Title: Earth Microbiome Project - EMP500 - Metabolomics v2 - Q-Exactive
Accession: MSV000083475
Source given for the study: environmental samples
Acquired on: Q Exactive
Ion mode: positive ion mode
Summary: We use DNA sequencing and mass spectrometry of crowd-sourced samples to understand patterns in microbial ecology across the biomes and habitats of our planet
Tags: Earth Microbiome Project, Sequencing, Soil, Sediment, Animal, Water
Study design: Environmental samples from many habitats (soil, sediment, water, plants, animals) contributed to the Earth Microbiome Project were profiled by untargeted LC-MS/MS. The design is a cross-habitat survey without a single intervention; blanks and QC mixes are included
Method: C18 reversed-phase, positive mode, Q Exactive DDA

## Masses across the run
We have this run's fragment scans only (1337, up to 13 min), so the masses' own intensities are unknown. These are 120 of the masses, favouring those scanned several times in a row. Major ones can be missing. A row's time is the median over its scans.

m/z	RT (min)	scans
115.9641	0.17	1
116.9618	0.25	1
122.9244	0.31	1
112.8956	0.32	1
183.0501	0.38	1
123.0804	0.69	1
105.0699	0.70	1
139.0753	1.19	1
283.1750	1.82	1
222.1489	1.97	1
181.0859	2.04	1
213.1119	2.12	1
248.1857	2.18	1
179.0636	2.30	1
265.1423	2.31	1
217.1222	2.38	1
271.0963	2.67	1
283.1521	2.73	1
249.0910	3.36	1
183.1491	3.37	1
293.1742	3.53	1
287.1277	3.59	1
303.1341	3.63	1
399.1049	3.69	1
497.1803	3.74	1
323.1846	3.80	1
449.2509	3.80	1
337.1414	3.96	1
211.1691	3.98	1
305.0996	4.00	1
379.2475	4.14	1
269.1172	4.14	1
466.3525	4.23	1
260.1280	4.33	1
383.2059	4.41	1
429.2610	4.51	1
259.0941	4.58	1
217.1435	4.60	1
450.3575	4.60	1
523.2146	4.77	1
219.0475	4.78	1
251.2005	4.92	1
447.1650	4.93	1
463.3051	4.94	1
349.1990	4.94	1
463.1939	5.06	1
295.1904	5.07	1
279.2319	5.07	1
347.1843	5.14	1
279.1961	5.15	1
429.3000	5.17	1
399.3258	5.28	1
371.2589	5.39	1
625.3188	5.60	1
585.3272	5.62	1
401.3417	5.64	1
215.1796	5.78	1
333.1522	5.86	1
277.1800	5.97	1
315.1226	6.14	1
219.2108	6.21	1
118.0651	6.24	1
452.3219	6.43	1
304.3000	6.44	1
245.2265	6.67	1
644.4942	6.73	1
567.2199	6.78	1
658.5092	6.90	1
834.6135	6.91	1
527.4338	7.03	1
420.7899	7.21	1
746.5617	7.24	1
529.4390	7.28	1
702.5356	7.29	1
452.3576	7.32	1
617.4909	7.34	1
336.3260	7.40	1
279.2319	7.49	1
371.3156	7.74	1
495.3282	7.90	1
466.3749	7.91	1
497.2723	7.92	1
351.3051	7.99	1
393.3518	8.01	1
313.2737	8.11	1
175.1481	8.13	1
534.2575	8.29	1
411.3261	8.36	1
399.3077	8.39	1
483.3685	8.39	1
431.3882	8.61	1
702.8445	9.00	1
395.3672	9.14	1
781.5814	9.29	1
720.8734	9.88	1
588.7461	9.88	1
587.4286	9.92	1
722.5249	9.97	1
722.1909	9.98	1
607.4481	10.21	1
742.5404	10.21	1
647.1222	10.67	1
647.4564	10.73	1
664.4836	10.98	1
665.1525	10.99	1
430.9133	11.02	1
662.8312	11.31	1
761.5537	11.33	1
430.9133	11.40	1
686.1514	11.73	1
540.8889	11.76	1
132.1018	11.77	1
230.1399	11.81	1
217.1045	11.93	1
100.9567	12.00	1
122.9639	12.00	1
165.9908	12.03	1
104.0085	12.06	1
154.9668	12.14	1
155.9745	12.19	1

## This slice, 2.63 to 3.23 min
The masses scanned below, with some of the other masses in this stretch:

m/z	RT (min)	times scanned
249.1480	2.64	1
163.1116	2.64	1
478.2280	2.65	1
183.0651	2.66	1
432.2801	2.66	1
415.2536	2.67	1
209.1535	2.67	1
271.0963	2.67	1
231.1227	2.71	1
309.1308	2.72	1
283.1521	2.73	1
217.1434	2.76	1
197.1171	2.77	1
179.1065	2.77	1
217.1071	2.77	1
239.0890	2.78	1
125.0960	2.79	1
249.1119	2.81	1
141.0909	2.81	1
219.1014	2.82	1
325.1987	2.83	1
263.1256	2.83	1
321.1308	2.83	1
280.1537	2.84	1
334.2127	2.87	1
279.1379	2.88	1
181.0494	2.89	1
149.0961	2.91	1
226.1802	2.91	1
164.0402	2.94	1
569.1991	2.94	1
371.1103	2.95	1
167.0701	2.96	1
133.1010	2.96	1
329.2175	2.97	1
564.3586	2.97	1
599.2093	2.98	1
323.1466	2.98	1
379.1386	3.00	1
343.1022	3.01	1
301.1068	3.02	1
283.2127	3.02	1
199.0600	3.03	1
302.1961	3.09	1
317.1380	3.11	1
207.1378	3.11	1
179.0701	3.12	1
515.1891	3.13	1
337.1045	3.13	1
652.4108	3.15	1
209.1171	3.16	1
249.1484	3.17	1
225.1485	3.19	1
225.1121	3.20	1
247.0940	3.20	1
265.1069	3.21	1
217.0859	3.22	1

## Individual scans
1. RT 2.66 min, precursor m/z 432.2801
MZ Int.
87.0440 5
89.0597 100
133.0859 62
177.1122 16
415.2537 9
[M+NH4]+ of C18H38O10, probably Nonaethylene glycol, OCCOCCOCCOCCOCCOCCOCCOCCOCCO. Class: Organooxygen compounds.
Peaks:
415.2537: C18H39O10+
177.1122: C8H17O4+ (piece *CCOCCOCCOCCO)
133.0859: C6H13O3+ (piece *CCOCCOCCO)
89.0597: C4H9O2+ (piece *CCOCCO)
87.0440: C4H7O2+
Chance of each structure for C18H38O10 [M+NH4]+:
Nonaethylene glycol, OCCOCCOCCOCCOCCOCCOCCOCCOCCO 0.88
other 0.12

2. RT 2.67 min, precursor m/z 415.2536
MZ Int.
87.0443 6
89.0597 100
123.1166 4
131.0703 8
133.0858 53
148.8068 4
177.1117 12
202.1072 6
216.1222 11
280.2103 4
Appears at about the same time as scan 1, and together they fit one molecule, C18H38O10, as [M+NH4]+ there and [M+H]+ here. [M+H]+ of C18H38O10, probably Nonaethylene glycol, OCCOCCOCCOCCOCCOCCOCCOCCOCCO. Class: Organooxygen compounds.
Peaks:
177.1117: C8H17O4+ (piece *CCOCCOCCOCCO)
133.0858: C6H13O3+ (piece *CCOCCOCCO)
131.0703: C6H11O3+
123.1166: C9H15+
89.0597: C4H9O2+ (piece *CCOCCO)
87.0443: C4H7O2+
Chance of each structure for C18H38O10 [M+H]+:
Nonaethylene glycol, OCCOCCOCCOCCOCCOCCOCCOCCOCCO 0.83
other 0.17

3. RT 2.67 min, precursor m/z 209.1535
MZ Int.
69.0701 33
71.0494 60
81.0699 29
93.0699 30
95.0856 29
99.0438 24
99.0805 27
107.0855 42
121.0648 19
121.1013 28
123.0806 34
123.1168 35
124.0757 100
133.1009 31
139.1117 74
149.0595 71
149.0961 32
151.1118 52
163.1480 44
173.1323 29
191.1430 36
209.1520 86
Losses from the precursor: H2O to 191.1430, 2 H2O to 173.1323, CH2O2 to 163.1480. Small ions: 163.1480 C12H19+, 151.1118 C10H15O+, 149.0961 C10H13O+, 139.1117 C9H15O+, 133.1009 C10H13+, 123.1168 C9H15+, 123.0806 C8H11O+, 121.1013 C9H13+, 121.0648 C8H9O+, 107.0855 C8H11+, 99.0805 C6H11O+, 99.0438 C5H7O2+, 95.0856 C7H11+, 93.0699 C7H9+, 81.0699 C6H9+, 71.0494 C4H7O+, 69.0701 C5H9+.

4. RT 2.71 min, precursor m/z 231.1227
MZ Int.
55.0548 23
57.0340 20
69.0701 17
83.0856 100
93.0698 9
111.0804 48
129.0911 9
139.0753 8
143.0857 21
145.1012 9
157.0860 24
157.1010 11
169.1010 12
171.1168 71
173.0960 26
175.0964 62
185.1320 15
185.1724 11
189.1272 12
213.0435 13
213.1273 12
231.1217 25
The ion is C11H19O5+.
Peaks:
231.1217: C11H19O5+ precursor
175.0964: C8H15O4+
157.0860: C8H13O3+
139.0753: C8H11O2+
129.0911: C7H13O2+
111.0804: C7H11O+
93.0698: C7H9+
83.0856: C6H11+
69.0701: C5H9+
57.0340: C3H5O+
55.0548: C4H7+
Chance of each structure for C11H18O5 [M+H]+:
8-(oxiran-2-ylmethoxy)-8-oxooctanoic acid, O=C(O)CCCCCCC(=O)OCC1CO1 0.20
other 0.80

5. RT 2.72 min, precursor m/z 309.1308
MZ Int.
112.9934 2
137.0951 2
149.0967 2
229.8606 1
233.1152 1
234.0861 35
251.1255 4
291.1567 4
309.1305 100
Tentative composition C14H22NaO6+.
Peaks:
309.1305: C14H22NaO6+ precursor
251.1255: C12H20NaO4+
234.0861: C11H15NaO4+•
233.1152: C12H18NaO3+
149.0967: C10H13O+
137.0951: C9H13O+
Chance of each structure for C14H22O6 [M+Na]+:
COc1cc(CCCO)cc(OC)c1OC(CO)CO 0.10
other 0.90

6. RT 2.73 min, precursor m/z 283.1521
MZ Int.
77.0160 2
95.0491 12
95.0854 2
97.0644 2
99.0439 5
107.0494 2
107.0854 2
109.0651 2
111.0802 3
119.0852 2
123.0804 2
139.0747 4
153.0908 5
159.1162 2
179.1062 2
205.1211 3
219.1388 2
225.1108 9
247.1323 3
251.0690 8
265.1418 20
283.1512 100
Losses from the precursor: H2O to 265.1418. Small ions: 123.0804 C8H11O+, 119.0852 C9H11+, 111.0802 C7H11O+, 107.0854 C8H11+, 99.0439 C5H7O2+, 97.0644 C6H9O+, 95.0854 C7H11+, 95.0491 C6H7O+.

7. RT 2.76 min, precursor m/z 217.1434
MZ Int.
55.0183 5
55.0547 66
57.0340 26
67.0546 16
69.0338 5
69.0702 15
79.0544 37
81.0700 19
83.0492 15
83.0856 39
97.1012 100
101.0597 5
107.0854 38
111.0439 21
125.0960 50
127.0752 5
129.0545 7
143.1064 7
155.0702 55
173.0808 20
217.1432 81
A weak lead: MG 8:0;O, C11H22O5, [M+H-H2O]+.
Peaks:
217.1432: C11H21O4+ precursor
173.0808: C8H13O4+
155.0702: C8H11O3+
143.1064: C8H15O2+
129.0545: C6H9O3+
127.0752: C7H11O2+
125.0960: C8H13O+
111.0439: C6H7O2+
107.0854: C8H11+
101.0597: C5H9O2+
97.1012: C7H13+
83.0856: C6H11+
83.0492: C5H7O+
81.0700: C6H9+
79.0544: C6H7+
69.0702: C5H9+
69.0338: C4H5O+
67.0546: C5H7+
57.0340: C3H5O+
55.0547: C4H7+
55.0183: C3H3O+

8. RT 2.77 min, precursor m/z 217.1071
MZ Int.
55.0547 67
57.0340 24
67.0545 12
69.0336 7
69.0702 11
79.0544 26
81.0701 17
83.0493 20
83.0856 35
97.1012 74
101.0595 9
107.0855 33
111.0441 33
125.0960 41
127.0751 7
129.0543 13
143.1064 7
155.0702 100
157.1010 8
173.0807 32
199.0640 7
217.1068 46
Tentative composition C10H17O5+.
Peaks:
217.1068: C10H17O5+ precursor
173.0807: C8H13O4+
155.0702: C8H11O3+
143.1064: C8H15O2+
129.0543: C6H9O3+
127.0751: C7H11O2+
125.0960: C8H13O+
111.0441: C6H7O2+
107.0855: C8H11+
101.0595: C5H9O2+
97.1012: C7H13+
83.0856: C6H11+
83.0493: C5H7O+
81.0701: C6H9+
79.0544: C6H7+
69.0702: C5H9+
69.0336: C4H5O+
67.0545: C5H7+
57.0340: C3H5O+
55.0547: C4H7+
Chance of each structure:
Lactone G (AA-DEG), O=C1CCCCC(=O)OCCOCCO1 as [M+H]+ 0.09
bis(2-hydroxyethyl) hexanedioate, O=C(CCCCC(=O)OCCO)OCCO as [M+H-H2O]+ 0.04
other 0.87

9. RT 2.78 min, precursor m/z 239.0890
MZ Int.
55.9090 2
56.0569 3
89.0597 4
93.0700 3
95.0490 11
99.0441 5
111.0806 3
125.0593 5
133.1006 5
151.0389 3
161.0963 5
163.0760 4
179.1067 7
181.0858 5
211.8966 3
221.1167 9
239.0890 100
The ion is C10H16NaO5+. Another ion of the same compound would help confirm this.
Peaks:
239.0890: C10H16NaO5+ precursor
181.0858: C10H13O3+
163.0760: C10H11O2+
151.0389: C8H7O3+
125.0593: C7H9O2+
111.0806: C7H11O+
99.0441: C5H7O2+
95.0490: C6H7O+
93.0700: C7H9+
89.0597: C4H9O2+

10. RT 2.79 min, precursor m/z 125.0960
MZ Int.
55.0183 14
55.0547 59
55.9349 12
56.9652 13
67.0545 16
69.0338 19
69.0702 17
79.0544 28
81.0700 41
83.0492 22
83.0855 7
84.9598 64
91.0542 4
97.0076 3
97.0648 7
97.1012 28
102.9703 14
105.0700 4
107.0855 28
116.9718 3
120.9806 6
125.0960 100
The ion is C8H13O+. Possibly formed in the source.
Peaks:
125.0960: C8H13O+ precursor
107.0855: C8H11+
97.1012: C7H13+
97.0648: C6H9O+
91.0542: C7H7+
83.0855: C6H11+
83.0492: C5H7O+
81.0700: C6H9+
79.0544: C6H7+
69.0702: C5H9+
69.0338: C4H5O+
67.0545: C5H7+
55.0547: C4H7+
55.0183: C3H3O+

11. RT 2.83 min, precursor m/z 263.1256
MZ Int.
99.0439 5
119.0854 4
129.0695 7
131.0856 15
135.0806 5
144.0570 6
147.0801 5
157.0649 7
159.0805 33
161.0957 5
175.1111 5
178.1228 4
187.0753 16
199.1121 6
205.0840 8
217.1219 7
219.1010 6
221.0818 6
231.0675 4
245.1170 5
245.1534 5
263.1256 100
Tentative composition C13H20NaO4+. Another ion of the same compound would help confirm this.
Peaks:
263.1256: C13H20NaO4+ precursor
205.0840: C10H14NaO3+
175.1111: C12H15O+
161.0957: C11H13O+
159.0805: C11H11O+
157.0649: C11H9O+
147.0801: C10H11O+
144.0570: C10H8O+•
135.0806: C9H11O+
131.0856: C10H11+
129.0695: C10H9+
119.0854: C9H11+
99.0439: C5H7O2+

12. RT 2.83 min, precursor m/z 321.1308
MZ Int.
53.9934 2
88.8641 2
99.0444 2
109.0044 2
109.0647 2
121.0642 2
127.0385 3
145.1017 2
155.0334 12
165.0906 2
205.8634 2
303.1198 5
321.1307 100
Tentative composition C15H22NaO6+.
Peaks:
321.1307: C15H22NaO6+ precursor
303.1198: C15H20NaO5+
165.0906: C10H13O2+
155.0334: C7H7O4+
145.1017: C11H13+
127.0385: C6H7O3+
121.0642: C8H9O+
109.0647: C7H9O+
99.0444: C5H7O2+

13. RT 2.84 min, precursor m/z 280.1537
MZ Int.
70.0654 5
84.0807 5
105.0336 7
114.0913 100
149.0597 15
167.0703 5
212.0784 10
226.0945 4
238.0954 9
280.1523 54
Small ions: 167.0703 C9H11O3+, 114.0913 C6H12NO+, 84.0807 C5H10N+, 70.0654 C4H8N+. Ranked ion formulas (unconfirmed): C15H22NO4+, score 0.34.

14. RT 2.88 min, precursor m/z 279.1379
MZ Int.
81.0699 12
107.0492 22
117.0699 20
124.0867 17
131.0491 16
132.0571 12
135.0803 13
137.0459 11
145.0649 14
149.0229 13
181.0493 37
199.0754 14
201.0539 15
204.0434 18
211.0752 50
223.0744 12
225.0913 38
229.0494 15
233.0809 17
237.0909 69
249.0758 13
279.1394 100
Tentative composition C19H19O2+.
Peaks:
279.1394: C19H19O2+ precursor
237.0909: C16H13O2+
225.0913: C15H13O2+
223.0744: C15H11O2+
211.0752: C14H11O2+
199.0754: C13H11O2+
145.0649: C10H9O+
135.0803: C9H11O+
132.0571: C9H8O+•
131.0491: C9H7O+
117.0699: C9H9+
107.0492: C7H7O+
81.0699: C6H9+
Chance of each structure for C19H18O2 [M+H]+:
Oc1ccc2cc1Oc1ccc(cc1)CCC=CC=CC2 0.27
C=C1c2ccc3c(c2CCC1C)OCc1cc(O)ccc1-3 0.04
Oc1ccc2cc1-c1cc(ccc1O)CCC=CC=CC2 0.03
other 0.66

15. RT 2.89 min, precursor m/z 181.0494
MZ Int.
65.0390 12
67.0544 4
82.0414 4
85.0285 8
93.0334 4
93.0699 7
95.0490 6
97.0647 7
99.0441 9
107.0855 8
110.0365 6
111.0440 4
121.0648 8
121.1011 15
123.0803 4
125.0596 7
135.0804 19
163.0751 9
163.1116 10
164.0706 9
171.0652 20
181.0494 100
Tentatively Syringic acid, COc1cc(C(=O)O)cc(OC)c1O (C9H10O5, [M+H-H2O]+).
Peaks:
181.0494: C9H9O4+ precursor
125.0596: C7H9O2+
111.0440: C6H7O2+
110.0365: C6H6O2+•
99.0441: C5H7O2+
97.0647: C6H9O+
95.0490: C6H7O+
93.0699: C7H9+
93.0334: C6H5O+
85.0285: C4H5O2+
67.0544: C5H7+
65.0390: C5H5+
Chance of each structure for C9H10O5 [M+H-H2O]+:
Syringic acid, COc1cc(C(=O)O)cc(OC)c1O 0.55
3-Hydroxy-4,5-dimethoxybenzoic acid, COc1cc(C(=O)O)cc(O)c1OC 0.05
other 0.40

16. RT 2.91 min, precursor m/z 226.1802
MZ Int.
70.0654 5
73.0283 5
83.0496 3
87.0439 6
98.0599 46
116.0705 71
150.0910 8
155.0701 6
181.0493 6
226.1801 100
The ion is C13H24NO2+.
Peaks:
226.1801: C13H24NO2+ precursor
116.0705: C5H10NO2+
98.0599: C5H8NO+
87.0439: C4H7O2+
83.0496: C5H7O+
73.0283: C3H5O2+
70.0654: C4H8N+
Chance of each structure for C13H23NO2 [M+H]+:
CC(C)(C)C1=CCN(CCCC(=O)O)CC1 (in silico) 0.13
other 0.87

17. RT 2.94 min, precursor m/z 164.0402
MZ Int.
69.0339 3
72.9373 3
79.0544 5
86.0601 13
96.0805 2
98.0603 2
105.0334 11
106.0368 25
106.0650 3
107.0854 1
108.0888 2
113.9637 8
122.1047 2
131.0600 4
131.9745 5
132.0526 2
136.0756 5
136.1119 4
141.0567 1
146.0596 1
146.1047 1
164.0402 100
Small ions: 131.0600 C8H7N2+.

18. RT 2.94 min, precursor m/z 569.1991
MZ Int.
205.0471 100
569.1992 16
Tentative composition C28H34NaO11+.
Peaks:
569.1992: C28H34NaO11+ precursor
205.0471: C9H10NaO4+

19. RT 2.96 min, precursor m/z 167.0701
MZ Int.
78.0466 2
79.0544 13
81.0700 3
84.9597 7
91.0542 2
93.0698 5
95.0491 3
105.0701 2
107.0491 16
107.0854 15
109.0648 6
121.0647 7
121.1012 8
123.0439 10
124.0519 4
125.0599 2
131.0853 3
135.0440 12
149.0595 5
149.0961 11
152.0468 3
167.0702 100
The ion is C9H11O3+.
Peaks:
167.0702: C9H11O3+ precursor
152.0468: C8H8O3+•
149.0595: C9H9O2+
135.0440: C8H7O2+
125.0599: C7H9O2+
124.0519: C7H8O2+•
123.0439: C7H7O2+
121.0647: C8H9O+
109.0648: C7H9O+
107.0491: C7H7O+
105.0701: C8H9+
95.0491: C6H7O+
93.0698: C7H9+
91.0542: C7H7+
81.0700: C6H9+
79.0544: C6H7+
78.0466: C6H6+•

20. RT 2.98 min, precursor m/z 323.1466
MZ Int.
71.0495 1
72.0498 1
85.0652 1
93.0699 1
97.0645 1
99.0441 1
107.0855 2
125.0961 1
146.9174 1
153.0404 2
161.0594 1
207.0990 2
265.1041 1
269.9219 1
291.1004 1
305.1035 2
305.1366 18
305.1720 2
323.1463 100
Tentative composition C15H24NaO6+.
Peaks:
323.1463: C15H24NaO6+ precursor
305.1366: C15H22NaO5+
265.1041: C12H18NaO5+
207.0990: C10H16NaO3+
161.0594: C10H9O2+
125.0961: C8H13O+
107.0855: C8H11+
99.0441: C5H7O2+
97.0645: C6H9O+
93.0699: C7H9+
85.0652: C5H9O+
71.0495: C4H7O+

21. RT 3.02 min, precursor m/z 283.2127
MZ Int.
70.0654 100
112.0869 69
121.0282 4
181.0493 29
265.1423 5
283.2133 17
Small ions: 112.0869 C5H10N3+, 70.0654 C4H8N+. Ranked ion formulas (unconfirmed): C14H27N4O2+, score 0.31.

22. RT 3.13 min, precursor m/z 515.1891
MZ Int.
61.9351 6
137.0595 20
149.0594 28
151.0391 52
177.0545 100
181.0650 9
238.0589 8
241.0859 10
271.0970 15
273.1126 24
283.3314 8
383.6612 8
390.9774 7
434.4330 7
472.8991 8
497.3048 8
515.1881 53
Ion C27H31O10+, likely [M+H]+ of C27H30O10; structure open.
Peaks:
515.1881: C27H31O10+ precursor
273.1126: C16H17O4+
271.0970: C16H15O4+
241.0859: C15H13O3+
181.0650: C13H9O+
177.0545: C10H9O3+
151.0391: C8H7O3+
149.0594: C9H9O2+
137.0595: C8H9O2+
Chance of each structure for C27H30O10 [M+H]+:
COc1cc(C(CO)C(=O)c2ccc(OC(CO)C(O)c3ccc(O)c(OC)c3)c(OC)c2)ccc1O 0.34
other 0.66

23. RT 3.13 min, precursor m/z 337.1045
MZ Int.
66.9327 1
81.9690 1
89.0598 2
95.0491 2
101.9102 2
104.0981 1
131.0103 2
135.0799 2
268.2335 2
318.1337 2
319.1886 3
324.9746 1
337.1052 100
Tentative composition C18H18NaO5+. A better scan would help confirm this.

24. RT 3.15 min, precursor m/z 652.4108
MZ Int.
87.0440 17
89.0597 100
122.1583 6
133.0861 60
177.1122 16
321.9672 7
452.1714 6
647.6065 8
[M+NH4]+ of C28H58O15, probably HO-PEG14-OH, OCCOCCOCCOCCOCCOCCOCCOCCOCCOCCOCCOCCOCCOCCO.
Peaks:
177.1122: C8H17O4+ (piece *CCOCCOCCOCCO)
133.0861: C6H13O3+ (piece *CCOCCOCCO)
89.0597: C4H9O2+ (piece *CCOCCO)
87.0440: C4H7O2+
Chance of each structure for C28H58O15 [M+NH4]+:
HO-PEG14-OH, OCCOCCOCCOCCOCCOCCOCCOCCOCCOCCOCCOCCOCCOCCO 0.85
other 0.15

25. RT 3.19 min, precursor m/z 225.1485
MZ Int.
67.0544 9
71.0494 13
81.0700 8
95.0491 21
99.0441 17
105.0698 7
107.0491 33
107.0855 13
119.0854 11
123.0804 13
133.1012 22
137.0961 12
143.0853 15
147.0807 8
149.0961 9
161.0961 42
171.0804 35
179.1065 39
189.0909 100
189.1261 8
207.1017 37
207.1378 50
Ion C13H21O3+, likely [M+H]+ of C13H20O3; structure open.
Peaks:
207.1378: C13H19O2+
179.1065: C11H15O2+
161.0961: C11H13O+
149.0961: C10H13O+
147.0807: C10H11O+
143.0853: C11H11+
137.0961: C9H13O+
133.1012: C10H13+
123.0804: C8H11O+
119.0854: C9H11+
107.0855: C8H11+
107.0491: C7H7O+
105.0698: C8H9+
99.0441: C5H7O2+
95.0491: C6H7O+
81.0700: C6H9+
71.0494: C4H7O+
67.0544: C5H7+

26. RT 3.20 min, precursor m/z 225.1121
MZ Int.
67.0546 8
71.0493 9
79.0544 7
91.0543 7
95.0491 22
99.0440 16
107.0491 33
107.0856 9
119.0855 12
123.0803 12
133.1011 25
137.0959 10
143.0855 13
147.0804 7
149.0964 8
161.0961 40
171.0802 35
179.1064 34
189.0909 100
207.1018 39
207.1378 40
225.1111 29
Ion C12H17O4+, likely [M+H]+ of C12H16O4; structure open.
Peaks:
225.1111: C12H17O4+ precursor
207.1018: C12H15O3+
189.0909: C12H13O2+
179.1064: C11H15O2+
171.0802: C12H11O+
161.0961: C11H13O+
149.0964: C10H13O+
147.0804: C10H11O+
143.0855: C11H11+
137.0959: C9H13O+
133.1011: C10H13+
123.0803: C8H11O+
119.0855: C9H11+
107.0856: C8H11+
107.0491: C7H7O+
99.0440: C5H7O2+
95.0491: C6H7O+
91.0543: C7H7+
79.0544: C6H7+
71.0493: C4H7O+
67.0546: C5H7+

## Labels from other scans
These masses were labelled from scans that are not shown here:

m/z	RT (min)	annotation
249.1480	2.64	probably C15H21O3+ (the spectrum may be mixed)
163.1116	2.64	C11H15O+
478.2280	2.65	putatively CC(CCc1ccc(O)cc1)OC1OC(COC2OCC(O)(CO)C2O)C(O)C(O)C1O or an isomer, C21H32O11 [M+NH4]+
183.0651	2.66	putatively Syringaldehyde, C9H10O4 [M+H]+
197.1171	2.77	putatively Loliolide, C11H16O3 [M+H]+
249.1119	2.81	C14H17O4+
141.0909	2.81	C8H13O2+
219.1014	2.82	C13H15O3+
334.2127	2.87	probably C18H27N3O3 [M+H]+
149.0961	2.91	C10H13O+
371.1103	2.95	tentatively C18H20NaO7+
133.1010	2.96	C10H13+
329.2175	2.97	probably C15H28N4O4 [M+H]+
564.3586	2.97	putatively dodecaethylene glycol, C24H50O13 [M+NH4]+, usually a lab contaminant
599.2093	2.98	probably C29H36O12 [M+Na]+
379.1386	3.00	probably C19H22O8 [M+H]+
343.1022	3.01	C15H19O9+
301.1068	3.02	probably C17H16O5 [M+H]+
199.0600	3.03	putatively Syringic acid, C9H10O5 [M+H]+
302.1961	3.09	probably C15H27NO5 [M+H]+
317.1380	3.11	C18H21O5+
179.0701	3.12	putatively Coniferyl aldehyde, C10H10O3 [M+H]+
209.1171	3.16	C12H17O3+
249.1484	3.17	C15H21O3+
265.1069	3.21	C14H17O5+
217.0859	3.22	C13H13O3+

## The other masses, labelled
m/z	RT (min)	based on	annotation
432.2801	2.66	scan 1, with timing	probably [M+NH4]+ of the molecule that gives 415.2536 (likely Nonaethylene glycol), usually a lab contaminant
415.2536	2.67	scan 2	likely Nonaethylene glycol, C18H38O10 [M+H]+, usually a lab contaminant
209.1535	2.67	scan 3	no label
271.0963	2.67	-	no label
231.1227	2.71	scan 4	C11H19O5+
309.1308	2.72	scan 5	tentatively C14H22NaO6+
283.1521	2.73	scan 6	no label
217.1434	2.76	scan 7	tentatively MG 8:0;O, C11H22O5 [M+H-H2O]+
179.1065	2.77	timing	probably [M+H-H2O]+ of the molecule that gives 197.1171 (putatively Loliolide)
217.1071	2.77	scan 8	tentatively C10H17O5+
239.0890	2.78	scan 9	probably C10H16NaO5+
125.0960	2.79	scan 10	C8H13O+
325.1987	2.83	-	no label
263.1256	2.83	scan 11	tentatively C13H20NaO4+
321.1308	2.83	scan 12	tentatively C15H22NaO6+
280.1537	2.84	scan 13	no label
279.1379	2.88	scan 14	tentatively C19H19O2+
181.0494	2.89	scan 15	tentatively Syringic acid, C9H10O5 [M+H-H2O]+
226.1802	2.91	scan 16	C13H24NO2+
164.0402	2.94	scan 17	no label
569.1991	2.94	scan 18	tentatively C28H34NaO11+
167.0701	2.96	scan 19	C9H11O3+
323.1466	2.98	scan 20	tentatively C15H24NaO6+
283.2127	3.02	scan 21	no label
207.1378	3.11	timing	probably [M+H-H2O]+ of the molecule that gives 225.1485 (C13H20O3)
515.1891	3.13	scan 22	probably C27H30O10 [M+H]+
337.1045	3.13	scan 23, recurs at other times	tentatively C18H18NaO5+ (perhaps background, or a peak's tail)
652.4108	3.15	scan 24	likely HO-PEG14-OH, C28H58O15 [M+NH4]+, usually a lab contaminant
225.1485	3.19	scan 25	probably C13H20O3 [M+H]+
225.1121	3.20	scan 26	probably C12H16O4 [M+H]+
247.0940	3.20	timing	probably [M+Na]+ of the molecule that gives 225.1121 (C12H16O4)

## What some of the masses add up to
- At 2.67 min, 2 masses probably come from one molecule, likely Nonaethylene glycol (C18H38O10), usually a lab contaminant: 415.2536 [M+H]+ and 432.2801 [M+NH4]+.
- At 2.77 min, 2 masses probably come from one molecule, putatively Loliolide (C11H16O3): 197.1171 [M+H]+ and 179.1065 [M+H-H2O]+.
- At 3.19 min, 2 masses probably come from one molecule, C13H20O3: 225.1485 [M+H]+ and 207.1378 [M+H-H2O]+.
- At 3.20 min, 2 masses probably come from one molecule, C12H16O4: 225.1121 [M+H]+ and 247.0940 [M+Na]+.